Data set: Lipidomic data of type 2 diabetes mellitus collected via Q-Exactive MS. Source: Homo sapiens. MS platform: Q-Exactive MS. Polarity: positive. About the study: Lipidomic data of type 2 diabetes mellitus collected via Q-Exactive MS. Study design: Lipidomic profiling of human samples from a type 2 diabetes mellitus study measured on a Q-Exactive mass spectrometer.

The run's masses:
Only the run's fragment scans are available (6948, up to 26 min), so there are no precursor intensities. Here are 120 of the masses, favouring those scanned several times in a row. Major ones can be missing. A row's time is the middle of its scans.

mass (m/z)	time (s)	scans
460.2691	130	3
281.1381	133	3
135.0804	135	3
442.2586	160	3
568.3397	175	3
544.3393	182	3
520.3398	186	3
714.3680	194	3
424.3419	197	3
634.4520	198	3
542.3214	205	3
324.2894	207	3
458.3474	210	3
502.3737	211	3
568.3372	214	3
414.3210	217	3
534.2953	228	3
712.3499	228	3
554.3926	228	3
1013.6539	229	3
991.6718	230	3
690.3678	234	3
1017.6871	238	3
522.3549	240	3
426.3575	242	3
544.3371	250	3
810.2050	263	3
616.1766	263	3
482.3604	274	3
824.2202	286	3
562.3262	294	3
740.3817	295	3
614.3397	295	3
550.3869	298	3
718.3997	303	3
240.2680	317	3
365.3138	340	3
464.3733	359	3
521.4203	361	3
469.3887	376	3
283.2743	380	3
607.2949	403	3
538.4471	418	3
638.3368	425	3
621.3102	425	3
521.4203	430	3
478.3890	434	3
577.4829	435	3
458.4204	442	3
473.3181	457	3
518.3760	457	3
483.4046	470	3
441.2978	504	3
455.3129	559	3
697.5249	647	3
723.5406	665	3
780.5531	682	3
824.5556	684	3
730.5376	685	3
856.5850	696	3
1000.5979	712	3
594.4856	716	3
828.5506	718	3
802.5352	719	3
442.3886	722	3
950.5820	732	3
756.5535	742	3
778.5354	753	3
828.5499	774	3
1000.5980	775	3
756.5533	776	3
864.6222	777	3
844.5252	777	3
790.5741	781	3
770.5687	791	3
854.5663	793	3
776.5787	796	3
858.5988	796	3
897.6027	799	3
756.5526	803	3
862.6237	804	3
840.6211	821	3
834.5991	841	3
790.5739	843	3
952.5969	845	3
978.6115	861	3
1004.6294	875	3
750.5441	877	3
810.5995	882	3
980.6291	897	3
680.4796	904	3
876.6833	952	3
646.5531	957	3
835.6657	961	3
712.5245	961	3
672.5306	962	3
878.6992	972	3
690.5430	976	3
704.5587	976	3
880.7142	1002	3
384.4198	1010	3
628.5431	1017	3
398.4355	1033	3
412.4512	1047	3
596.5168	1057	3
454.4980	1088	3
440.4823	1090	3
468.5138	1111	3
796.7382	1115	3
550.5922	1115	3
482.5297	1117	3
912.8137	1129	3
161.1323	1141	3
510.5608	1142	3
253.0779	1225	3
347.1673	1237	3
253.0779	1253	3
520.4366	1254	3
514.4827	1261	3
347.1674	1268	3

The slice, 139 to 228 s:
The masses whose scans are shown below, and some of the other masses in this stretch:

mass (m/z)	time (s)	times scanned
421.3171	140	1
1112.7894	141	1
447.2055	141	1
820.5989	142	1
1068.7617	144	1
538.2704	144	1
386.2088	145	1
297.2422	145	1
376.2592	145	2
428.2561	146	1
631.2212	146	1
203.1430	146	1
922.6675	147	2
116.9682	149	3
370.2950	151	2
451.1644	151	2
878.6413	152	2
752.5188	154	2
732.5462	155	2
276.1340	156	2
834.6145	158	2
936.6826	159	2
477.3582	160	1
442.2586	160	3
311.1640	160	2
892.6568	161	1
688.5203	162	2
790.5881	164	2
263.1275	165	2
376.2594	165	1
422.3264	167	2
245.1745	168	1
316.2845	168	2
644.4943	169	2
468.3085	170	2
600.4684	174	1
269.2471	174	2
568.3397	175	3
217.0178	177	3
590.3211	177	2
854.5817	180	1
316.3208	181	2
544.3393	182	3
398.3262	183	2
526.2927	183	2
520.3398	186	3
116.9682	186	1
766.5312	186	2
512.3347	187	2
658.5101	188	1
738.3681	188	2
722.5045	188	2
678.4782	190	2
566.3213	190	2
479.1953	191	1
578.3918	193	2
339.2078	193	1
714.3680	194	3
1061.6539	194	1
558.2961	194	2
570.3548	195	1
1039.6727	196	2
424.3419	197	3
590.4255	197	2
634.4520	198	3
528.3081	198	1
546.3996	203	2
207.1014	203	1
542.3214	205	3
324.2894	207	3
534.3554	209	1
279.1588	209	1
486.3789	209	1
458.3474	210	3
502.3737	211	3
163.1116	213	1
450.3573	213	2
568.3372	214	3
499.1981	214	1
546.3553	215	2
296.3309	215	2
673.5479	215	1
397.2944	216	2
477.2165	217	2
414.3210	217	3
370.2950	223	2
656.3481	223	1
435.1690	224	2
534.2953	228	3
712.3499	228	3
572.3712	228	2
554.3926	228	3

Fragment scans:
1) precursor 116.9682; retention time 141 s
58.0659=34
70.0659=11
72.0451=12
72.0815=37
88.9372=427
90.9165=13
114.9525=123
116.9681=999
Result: Reads as inorganic or metal-containing ion. Estimated probability 0.80.

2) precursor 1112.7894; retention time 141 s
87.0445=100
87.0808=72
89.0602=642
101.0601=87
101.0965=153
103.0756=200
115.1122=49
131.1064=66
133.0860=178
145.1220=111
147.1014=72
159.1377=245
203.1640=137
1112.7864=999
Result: Fragments with one fitting formula: 133.0860 C6H13O3+, 115.1122 C7H15O+, 103.0756 C5H11O2+, 101.0965 C6H13O+, 101.0601 C5H9O2+, 89.0602 C4H9O2+, 87.0808 C5H11O+, 87.0445 C4H7O2+. No confident formula. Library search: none.

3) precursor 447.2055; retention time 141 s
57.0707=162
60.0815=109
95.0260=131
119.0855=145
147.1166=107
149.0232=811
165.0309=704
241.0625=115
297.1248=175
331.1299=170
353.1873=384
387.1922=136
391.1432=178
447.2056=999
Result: Neutral losses: C4H8 to 391.1432. Fragments with one fitting formula: 119.0855 C9H11+. No confident formula. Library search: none.

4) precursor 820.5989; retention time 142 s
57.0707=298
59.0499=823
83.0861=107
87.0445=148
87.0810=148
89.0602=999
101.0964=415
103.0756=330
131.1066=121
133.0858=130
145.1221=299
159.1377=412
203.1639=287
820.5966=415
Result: Best ion formula, uncertain: C40H86NO15+. Estimated probability 0.58.
Assigned peaks:
820.5966 precursor
203.1639 C11H23O3+
159.1377 C9H19O2+
145.1221 C8H17O2+
133.0858 C6H13O3+
131.1066 C7H15O2+
103.0756 C5H11O2+
101.0964 C6H13O+
89.0602 C4H9O2+
87.0810 C5H11O+
87.0445 C4H7O2+
83.0861 C6H11+
59.0499 C3H7O+
57.0707 C4H9+

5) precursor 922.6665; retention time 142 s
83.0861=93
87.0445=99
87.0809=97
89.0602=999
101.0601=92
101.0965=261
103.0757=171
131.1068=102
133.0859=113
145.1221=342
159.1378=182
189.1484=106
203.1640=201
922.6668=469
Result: Best ion formula, uncertain: C45H96NO17+. Estimated probability 0.58.
Assigned peaks:
922.6668 precursor
203.1640 C11H23O3+
189.1484 C10H21O3+
159.1378 C9H19O2+
145.1221 C8H17O2+
133.0859 C6H13O3+
131.1068 C7H15O2+
103.0757 C5H11O2+
101.0965 C6H13O+
101.0601 C5H9O2+
89.0602 C4H9O2+
87.0809 C5H11O+
87.0445 C4H7O2+
83.0861 C6H11+

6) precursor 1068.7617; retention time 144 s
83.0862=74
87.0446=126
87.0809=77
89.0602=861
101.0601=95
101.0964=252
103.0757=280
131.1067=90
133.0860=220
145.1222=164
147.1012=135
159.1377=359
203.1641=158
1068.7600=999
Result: Fragments with one fitting formula: 133.0860 C6H13O3+, 131.1067 C7H15O2+, 103.0757 C5H11O2+, 101.0964 C6H13O+, 101.0601 C5H9O2+, 89.0602 C4H9O2+, 87.0809 C5H11O+, 87.0446 C4H7O2+, 83.0862 C6H11+. No confident formula. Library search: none.

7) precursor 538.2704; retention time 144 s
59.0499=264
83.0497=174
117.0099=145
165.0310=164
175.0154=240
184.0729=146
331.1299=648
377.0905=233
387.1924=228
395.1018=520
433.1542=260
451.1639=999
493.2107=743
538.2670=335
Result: Fragments with one fitting formula: 83.0497 C5H7O+. No confident formula. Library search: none.

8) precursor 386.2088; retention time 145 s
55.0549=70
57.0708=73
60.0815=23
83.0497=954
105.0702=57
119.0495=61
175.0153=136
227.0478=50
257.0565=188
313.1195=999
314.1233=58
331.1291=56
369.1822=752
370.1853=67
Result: Best ion formula, uncertain: C19H33NO5P+.

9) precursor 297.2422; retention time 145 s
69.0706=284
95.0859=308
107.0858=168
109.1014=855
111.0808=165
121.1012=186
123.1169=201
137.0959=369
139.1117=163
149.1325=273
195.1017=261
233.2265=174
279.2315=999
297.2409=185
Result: Composition C18H33O3+; not identified further. Estimated probability 1.00.
Assigned peaks:
297.2409 precursor
233.2265 C17H29+ (CH2O2 + H2O lost)
149.1325 C11H17+ (C7H16O3 lost)
139.1117 C9H15O+ (C9H18O2 lost)
137.0959 C9H13O+ (C9H20O2 lost)
123.1169 C9H15+ (C9H18O3 lost)
121.1012 C9H13+ (C9H20O3 lost)
111.0808 C7H11O+ (C11H22O2 lost)
109.1014 C8H13+ (C10H20O3 lost)
107.0858 C8H11+ (C10H22O3 lost)
95.0859 C7H11+
69.0706 C5H9+

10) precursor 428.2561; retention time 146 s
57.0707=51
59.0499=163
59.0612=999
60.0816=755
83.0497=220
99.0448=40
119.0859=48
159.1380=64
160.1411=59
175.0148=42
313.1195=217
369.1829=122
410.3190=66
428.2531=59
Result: Neutral losses: C3H9N to 369.1829. Fragments with one fitting formula: 159.1380 C9H19O2+, 83.0497 C5H7O+. No confident formula. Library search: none.

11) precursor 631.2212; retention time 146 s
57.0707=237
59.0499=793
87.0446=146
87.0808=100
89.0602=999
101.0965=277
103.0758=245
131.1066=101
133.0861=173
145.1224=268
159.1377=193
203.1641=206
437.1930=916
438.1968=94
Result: Fragments with one fitting formula: 145.1224 C8H17O2+, 133.0861 C6H13O3+, 131.1066 C7H15O2+, 103.0758 C5H11O2+, 101.0965 C6H13O+, 89.0602 C4H9O2+, 87.0808 C5H11O+, 87.0446 C4H7O2+. No confident formula. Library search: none.

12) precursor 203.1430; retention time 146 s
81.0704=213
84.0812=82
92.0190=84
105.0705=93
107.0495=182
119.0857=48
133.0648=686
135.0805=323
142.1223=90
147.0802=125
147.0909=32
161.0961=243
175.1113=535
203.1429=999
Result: Neutral losses: C2H4 to 175.1113, C3H6 to 161.0961, C4H8 to 147.0802, C5H8 to 135.0805. Fragments with one fitting formula: 161.0961 C11H13O+, 135.0805 C9H11O+, 133.0648 C9H9O+, 119.0857 C9H11+, 107.0495 C7H7O+, 105.0705 C8H9+, 81.0704 C6H9+. No confident formula. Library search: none.

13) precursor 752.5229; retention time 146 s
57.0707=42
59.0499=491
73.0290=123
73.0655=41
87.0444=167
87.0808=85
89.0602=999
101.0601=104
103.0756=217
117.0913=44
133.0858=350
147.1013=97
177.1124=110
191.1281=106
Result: Fragments with one fitting formula: 103.0756 C5H11O2+, 101.0601 C5H9O2+, 89.0602 C4H9O2+, 87.0808 C5H11O+, 87.0444 C4H7O2+, 73.0290 C3H5O2+. No confident formula. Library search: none.

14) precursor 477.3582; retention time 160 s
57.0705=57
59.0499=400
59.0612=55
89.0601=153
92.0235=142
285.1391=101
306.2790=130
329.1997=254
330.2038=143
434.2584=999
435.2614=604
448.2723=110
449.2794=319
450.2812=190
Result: Fragments with one fitting formula: 89.0601 C4H9O2+, 57.0705 C4H9+. No confident formula. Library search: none.

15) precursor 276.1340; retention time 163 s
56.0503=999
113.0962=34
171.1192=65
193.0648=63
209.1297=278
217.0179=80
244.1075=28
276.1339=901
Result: Best ion formula, uncertain: C14H18N3O3+. Estimated probability 0.67.
Assigned peaks:
276.1339 precursor
209.1297 C11H17N2O2+ (C3HNO lost)
56.0503 C3H6N+

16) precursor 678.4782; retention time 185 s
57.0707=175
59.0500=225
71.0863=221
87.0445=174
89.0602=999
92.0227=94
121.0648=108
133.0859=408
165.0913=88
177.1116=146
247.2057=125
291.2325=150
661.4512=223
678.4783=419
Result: Likely formula C35H64O11 ([M+NH4]+, ion C35H68NO11+). Estimated probability 0.95.
Assigned peaks:
678.4783 precursor
291.2325 C19H31O2+
247.2057 C17H27O+
165.0913 C10H13O2+
133.0859 C6H13O3+
121.0648 C8H9O+
89.0602 C4H9O2+
87.0445 C4H7O2+
71.0863 C5H11+
59.0500 C3H7O+
57.0707 C4H9+
Ranked candidates for C35H64O11 [M+NH4]+:
CCCCCCCCCc1ccc(OCCOCCOCCOCCOCCOCCOCCOCCOCCOCCO)cc1 0.29
CCCCCCC(C)(C)c1ccc(OCCOCCOCCOCCOCCOCCOCCOCCOCCOCCO)cc1 0.14
CC(C)C(C)CC(C)(C)c1ccc(OCCOCCOCCOCCOCCOCCOCCOCCOCCOCCO)cc1 0.06
CC(C)CCCCCCc1ccc(OCCOCCOCCOCCOCCOCCOCCOCCOCCOCCO)cc1 0.03
other 0.48

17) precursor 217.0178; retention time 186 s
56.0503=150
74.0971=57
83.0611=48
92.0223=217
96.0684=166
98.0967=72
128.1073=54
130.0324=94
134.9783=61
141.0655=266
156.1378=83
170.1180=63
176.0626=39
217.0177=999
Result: No confident formula. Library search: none.

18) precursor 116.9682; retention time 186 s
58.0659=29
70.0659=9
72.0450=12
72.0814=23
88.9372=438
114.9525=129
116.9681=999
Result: Reads as inorganic or metal-containing ion. Estimated probability 0.80.

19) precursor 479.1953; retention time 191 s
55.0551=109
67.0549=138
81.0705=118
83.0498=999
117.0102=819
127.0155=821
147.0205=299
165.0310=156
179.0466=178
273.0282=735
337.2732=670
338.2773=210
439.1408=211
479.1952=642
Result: Fragments with one fitting formula: 83.0498 C5H7O+, 81.0705 C6H9+, 67.0549 C5H7+. No confident formula. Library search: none.

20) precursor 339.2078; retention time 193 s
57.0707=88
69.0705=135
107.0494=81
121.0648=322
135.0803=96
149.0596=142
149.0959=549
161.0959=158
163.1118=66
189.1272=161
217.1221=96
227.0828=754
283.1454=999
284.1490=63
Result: Neutral losses: C4H8 to 283.1454. Fragments with one fitting formula: 163.1118 C11H15O+, 121.0648 C8H9O+, 107.0494 C7H7O+, 69.0705 C5H9+. No confident formula. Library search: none.

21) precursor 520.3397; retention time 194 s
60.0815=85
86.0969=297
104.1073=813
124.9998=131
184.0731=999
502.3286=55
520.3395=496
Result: Fragments are those of a lysophosphatidylcholine. Mass fits LPC 18:2, C26H50NO7P, as [M+H]+. The chain is known only by its carbons and double bonds.
Assigned peaks:
520.3395 precursor
184.0731 C5H15NO4P+
124.9998 C2H6O4P+
104.1073 C5H14NO+
86.0969 C5H12N+
60.0815 C3H10N+

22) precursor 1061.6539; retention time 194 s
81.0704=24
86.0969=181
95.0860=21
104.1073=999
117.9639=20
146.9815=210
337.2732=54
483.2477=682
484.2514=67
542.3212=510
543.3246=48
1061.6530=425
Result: Composition C52H100N2NaO14P2+; not identified further. Estimated probability 0.91. Class: Glycerophospholipids.
Assigned peaks:
1061.6530 precursor
337.2732 C19H38NaO3+
146.9815 C2H5NaO4P+
104.1073 C5H14NO+
86.0969 C5H12N+

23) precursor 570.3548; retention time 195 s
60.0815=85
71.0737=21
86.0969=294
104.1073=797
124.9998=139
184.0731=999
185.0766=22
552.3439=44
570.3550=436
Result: Level 3: LPC 22:5 | C30H52NO7P | [M+H]+.
Assigned peaks:
570.3550 precursor
184.0731 C5H15NO4P+
124.9998 C2H6O4P+
104.1073 C5H14NO+
86.0969 C5H12N+
60.0815 C3H10N+

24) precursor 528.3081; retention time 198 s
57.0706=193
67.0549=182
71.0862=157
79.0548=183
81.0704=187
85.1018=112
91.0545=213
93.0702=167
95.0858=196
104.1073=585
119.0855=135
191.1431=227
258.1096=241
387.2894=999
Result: lysophosphatidylethanolamine; LPE 22:5; C27H46NO7P; [M+H]+. Double-bond position and branching are not determined.
Assigned peaks:
387.2894 C25H39O3+ (C2H8NO4P lost)
191.1431 C13H19O+
119.0855 C9H11+
95.0858 C7H11+
93.0702 C7H9+
91.0545 C7H7+
85.1018 C6H13+
81.0704 C6H9+
79.0548 C6H7+
71.0862 C5H11+
67.0549 C5H7+
57.0706 C4H9+

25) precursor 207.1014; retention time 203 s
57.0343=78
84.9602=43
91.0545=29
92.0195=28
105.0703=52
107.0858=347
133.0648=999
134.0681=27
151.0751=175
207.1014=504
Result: Composition C12H15O3+; not identified further. Estimated probability 1.00.
Assigned peaks:
207.1014 precursor
151.0751 C9H11O2+ (C3H4O lost)
133.0648 C9H9O+ (C3H6O2 lost)
107.0858 C8H11+ (C4H4O3 lost)
105.0703 C8H9+ (C4H6O3 lost)
57.0343 C3H5O+ (C9H10O2 lost)

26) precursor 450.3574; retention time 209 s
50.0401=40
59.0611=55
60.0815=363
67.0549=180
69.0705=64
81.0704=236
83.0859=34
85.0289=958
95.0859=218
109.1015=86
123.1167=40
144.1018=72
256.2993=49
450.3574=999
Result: Composition C27H48NO4+; not identified further. Estimated probability 1.00. Class: Fatty Acyls.
Assigned peaks:
450.3574 precursor
144.1018 C7H14NO2+
123.1167 C9H15+
109.1015 C8H13+
95.0859 C7H11+
85.0289 C4H5O2+
81.0704 C6H9+
69.0705 C5H9+
67.0549 C5H7+
60.0815 C3H10N+

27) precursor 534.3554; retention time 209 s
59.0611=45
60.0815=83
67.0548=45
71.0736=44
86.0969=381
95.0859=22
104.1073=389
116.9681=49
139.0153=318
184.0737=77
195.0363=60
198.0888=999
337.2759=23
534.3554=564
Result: Likely formula C27H53NO7P ([M]+, ion C27H53NO7P+). Estimated probability 0.95. Class: Glycerophospholipids.
Assigned peaks:
534.3554 precursor
198.0888 C6H17NO4P+
184.0737 C5H15NO4P+
139.0153 C3H8O4P+
104.1073 C5H14NO+
86.0969 C5H12N+
67.0548 C5H7+
60.0815 C3H10N+
Ranked candidates for C27H53NO7P [M]+:
CCCCCC=CCC=CCCCCCCCC(=O)OCC(O)COP(=O)(OC)OCC[N+](C)(C)C (in silico) 0.16
CCCCCC=CCC=CCCCCCCCC(=O)OC(CO)COP(=O)(OC)OCC[N+](C)(C)C (in silico) 0.04
other 0.80

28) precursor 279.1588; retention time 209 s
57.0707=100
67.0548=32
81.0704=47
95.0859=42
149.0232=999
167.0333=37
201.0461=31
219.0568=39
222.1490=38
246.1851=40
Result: [M+H]+ of C16H22O4; a weak lead is Dibutyl phthalate, CCCCOC(=O)c1ccccc1C(=O)OCCCC or something close to it. Estimated probability 0.65. Class: Benzene and substituted derivatives.
Assigned peaks:
149.0232 C8H5O3+ (C8H18O lost)
95.0859 C7H11+ (C9H12O4 lost)
81.0704 C6H9+ (C10H14O4 lost)
57.0707 C4H9+

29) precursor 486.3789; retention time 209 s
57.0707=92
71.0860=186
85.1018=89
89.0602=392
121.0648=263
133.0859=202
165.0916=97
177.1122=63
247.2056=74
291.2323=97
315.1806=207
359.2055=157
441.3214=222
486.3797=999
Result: Likely formula C27H48O6 ([M+NH4]+, ion C27H52NO6+). Estimated probability 0.94.
Assigned peaks:
486.3797 precursor
441.3214 C25H45O6+ (C2H7N lost)
315.1806 C16H27O6+ (C11H25N lost)
247.2056 C17H27O+
165.0916 C10H13O2+
121.0648 C8H9O+
85.1018 C6H13+
71.0860 C5H11+
57.0707 C4H9+

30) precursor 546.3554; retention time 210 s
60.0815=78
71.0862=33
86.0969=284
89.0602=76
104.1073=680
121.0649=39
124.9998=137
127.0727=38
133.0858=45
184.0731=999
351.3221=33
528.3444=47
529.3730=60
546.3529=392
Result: Lipid: LPC 20:3 (C28H52NO7P, [M+H]+).
Assigned peaks:
546.3529 precursor
184.0731 C5H15NO4P+
124.9998 C2H6O4P+
104.1073 C5H14NO+
86.0969 C5H12N+
60.0815 C3H10N+

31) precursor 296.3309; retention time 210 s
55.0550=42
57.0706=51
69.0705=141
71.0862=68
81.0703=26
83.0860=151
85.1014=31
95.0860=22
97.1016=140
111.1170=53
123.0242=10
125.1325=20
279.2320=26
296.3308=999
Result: Composition C20H42N+; not identified further. Estimated probability 1.00.
Assigned peaks:
296.3308 precursor
125.1325 C9H17+ (C11H25N lost)
111.1170 C8H15+ (C12H27N lost)
97.1016 C7H13+ (C13H29N lost)
95.0860 C7H11+
85.1014 C6H13+
83.0860 C6H11+
81.0703 C6H9+
71.0862 C5H11+
69.0705 C5H9+
57.0706 C4H9+
55.0550 C4H7+

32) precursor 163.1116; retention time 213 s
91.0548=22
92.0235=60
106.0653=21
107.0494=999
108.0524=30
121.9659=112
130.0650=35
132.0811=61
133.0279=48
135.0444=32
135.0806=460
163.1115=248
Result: Composition C11H15O+; not identified further. Estimated probability 1.00.
Assigned peaks:
163.1115 precursor
135.0806 C9H11O+ (C2H4 lost)
107.0494 C7H7O+ (C4H8 lost)

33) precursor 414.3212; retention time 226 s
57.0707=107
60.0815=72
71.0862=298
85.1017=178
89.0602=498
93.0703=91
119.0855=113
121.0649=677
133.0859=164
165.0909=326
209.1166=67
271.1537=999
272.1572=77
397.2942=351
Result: Composition C23H44NO5+; not identified further. Estimated probability 1.00.
Assigned peaks:
165.0909 C10H13O2+
121.0649 C8H9O+
119.0855 C9H11+
93.0703 C7H9+
85.1017 C6H13+
71.0862 C5H11+
57.0707 C4H9+

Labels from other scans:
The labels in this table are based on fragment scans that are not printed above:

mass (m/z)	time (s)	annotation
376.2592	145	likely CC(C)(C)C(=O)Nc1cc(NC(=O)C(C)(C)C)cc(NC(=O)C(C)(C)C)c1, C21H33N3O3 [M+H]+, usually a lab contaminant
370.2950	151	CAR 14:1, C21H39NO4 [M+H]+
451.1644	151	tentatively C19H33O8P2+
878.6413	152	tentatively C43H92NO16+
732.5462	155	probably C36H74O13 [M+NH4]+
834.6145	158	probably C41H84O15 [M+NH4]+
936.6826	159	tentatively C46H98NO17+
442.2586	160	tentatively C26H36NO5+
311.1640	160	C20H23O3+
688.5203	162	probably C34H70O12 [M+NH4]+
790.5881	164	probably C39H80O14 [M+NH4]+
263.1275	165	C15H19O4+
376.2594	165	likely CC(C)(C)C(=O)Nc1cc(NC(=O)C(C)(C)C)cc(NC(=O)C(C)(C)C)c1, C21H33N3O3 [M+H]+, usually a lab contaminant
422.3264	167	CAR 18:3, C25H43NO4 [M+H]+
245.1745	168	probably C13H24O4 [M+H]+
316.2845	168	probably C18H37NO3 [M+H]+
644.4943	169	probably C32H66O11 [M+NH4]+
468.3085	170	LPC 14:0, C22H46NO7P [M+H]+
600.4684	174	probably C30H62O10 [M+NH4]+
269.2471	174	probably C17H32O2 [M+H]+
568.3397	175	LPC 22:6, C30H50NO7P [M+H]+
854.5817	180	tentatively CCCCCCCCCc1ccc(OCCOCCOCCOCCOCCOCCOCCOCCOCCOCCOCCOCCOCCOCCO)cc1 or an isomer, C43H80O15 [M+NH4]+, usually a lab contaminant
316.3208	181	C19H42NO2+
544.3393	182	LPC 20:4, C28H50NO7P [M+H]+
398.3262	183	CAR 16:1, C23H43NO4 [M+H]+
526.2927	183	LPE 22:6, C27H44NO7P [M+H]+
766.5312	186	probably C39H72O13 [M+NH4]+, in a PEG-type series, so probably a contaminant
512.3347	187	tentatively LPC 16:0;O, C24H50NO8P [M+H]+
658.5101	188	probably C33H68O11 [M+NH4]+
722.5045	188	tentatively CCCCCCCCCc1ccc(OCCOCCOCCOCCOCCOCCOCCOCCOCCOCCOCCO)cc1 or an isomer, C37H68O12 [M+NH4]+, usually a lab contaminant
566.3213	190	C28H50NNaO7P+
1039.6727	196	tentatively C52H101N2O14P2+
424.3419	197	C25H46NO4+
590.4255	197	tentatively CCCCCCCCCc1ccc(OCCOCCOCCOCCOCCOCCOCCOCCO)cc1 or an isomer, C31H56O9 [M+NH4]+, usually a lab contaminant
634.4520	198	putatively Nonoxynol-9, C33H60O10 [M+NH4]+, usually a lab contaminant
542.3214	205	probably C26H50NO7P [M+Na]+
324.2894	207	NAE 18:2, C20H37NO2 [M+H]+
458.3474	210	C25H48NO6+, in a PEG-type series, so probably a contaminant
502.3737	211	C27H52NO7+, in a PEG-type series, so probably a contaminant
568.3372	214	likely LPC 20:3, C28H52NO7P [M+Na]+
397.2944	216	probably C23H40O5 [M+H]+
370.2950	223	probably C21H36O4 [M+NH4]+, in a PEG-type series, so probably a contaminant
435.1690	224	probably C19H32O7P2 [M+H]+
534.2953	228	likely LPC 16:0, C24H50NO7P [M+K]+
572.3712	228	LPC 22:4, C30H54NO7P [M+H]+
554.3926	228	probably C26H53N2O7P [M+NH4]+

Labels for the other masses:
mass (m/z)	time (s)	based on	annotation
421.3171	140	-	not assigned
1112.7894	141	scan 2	not assigned
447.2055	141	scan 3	not assigned
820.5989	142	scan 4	tentatively C40H86NO15+
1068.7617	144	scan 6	not assigned
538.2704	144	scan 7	not assigned
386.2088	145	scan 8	tentatively C19H33NO5P+
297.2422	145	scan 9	C18H33O3+
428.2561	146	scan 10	not assigned
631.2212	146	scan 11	not assigned
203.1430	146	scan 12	not assigned
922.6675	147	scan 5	tentatively C45H96NO17+
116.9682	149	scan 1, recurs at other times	probably an inorganic or metal-containing ion (perhaps background, or a peak's tail)
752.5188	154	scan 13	not assigned
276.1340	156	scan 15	tentatively C14H18N3O3+
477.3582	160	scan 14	not assigned
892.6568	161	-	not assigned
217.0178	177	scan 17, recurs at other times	not assigned (perhaps background, or a peak's tail)
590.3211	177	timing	probably [M+Na]+ of the molecule that gives 568.3397 (LPC 22:6)
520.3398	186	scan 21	LPC 18:2, C26H50NO7P [M+H]+
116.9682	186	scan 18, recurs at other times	probably an inorganic or metal-containing ion (perhaps background, or a peak's tail)
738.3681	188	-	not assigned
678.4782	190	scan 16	probably C35H64O11 [M+NH4]+, in a PEG-type series, so probably a contaminant
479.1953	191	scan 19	not assigned
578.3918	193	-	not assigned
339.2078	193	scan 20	not assigned
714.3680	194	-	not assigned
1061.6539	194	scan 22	C52H100N2NaO14P2+
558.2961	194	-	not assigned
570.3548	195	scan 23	LPC 22:5, C30H52NO7P [M+H]+
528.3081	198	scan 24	LPE 22:5, C27H46NO7P [M+H]+
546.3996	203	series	probably a PEG-type polymer or detergent, in a series with steps of C2H4O
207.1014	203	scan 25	C12H15O3+
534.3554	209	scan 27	probably C27H53NO7P [M]+
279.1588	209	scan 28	tentatively Dibutyl phthalate or an isomer, C16H22O4 [M+H]+, usually a lab contaminant
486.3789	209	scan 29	probably C27H48O6 [M+NH4]+
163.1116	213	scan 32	C11H15O+
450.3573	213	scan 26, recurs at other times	C27H48NO4+ (perhaps background, or a peak's tail)
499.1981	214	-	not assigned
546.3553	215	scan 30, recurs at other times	LPC 20:3, C28H52NO7P [M+H]+ (perhaps background, or a peak's tail)
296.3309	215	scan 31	C20H42N+
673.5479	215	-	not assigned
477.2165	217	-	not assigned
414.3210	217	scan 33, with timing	probably [M+NH4]+ of the molecule that gives 397.2944 (C23H40O5)
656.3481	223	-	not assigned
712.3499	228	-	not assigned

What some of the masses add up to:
- At 175 s, 2 masses probably come from one molecule, LPC 22:6 (C30H50NO7P): 568.3397 [M+H]+ and 590.3211 [M+Na]+.
- At 216 s, 2 masses probably come from one molecule, C23H40O5: 397.2944 [M+H]+ and 414.3210 [M+NH4]+.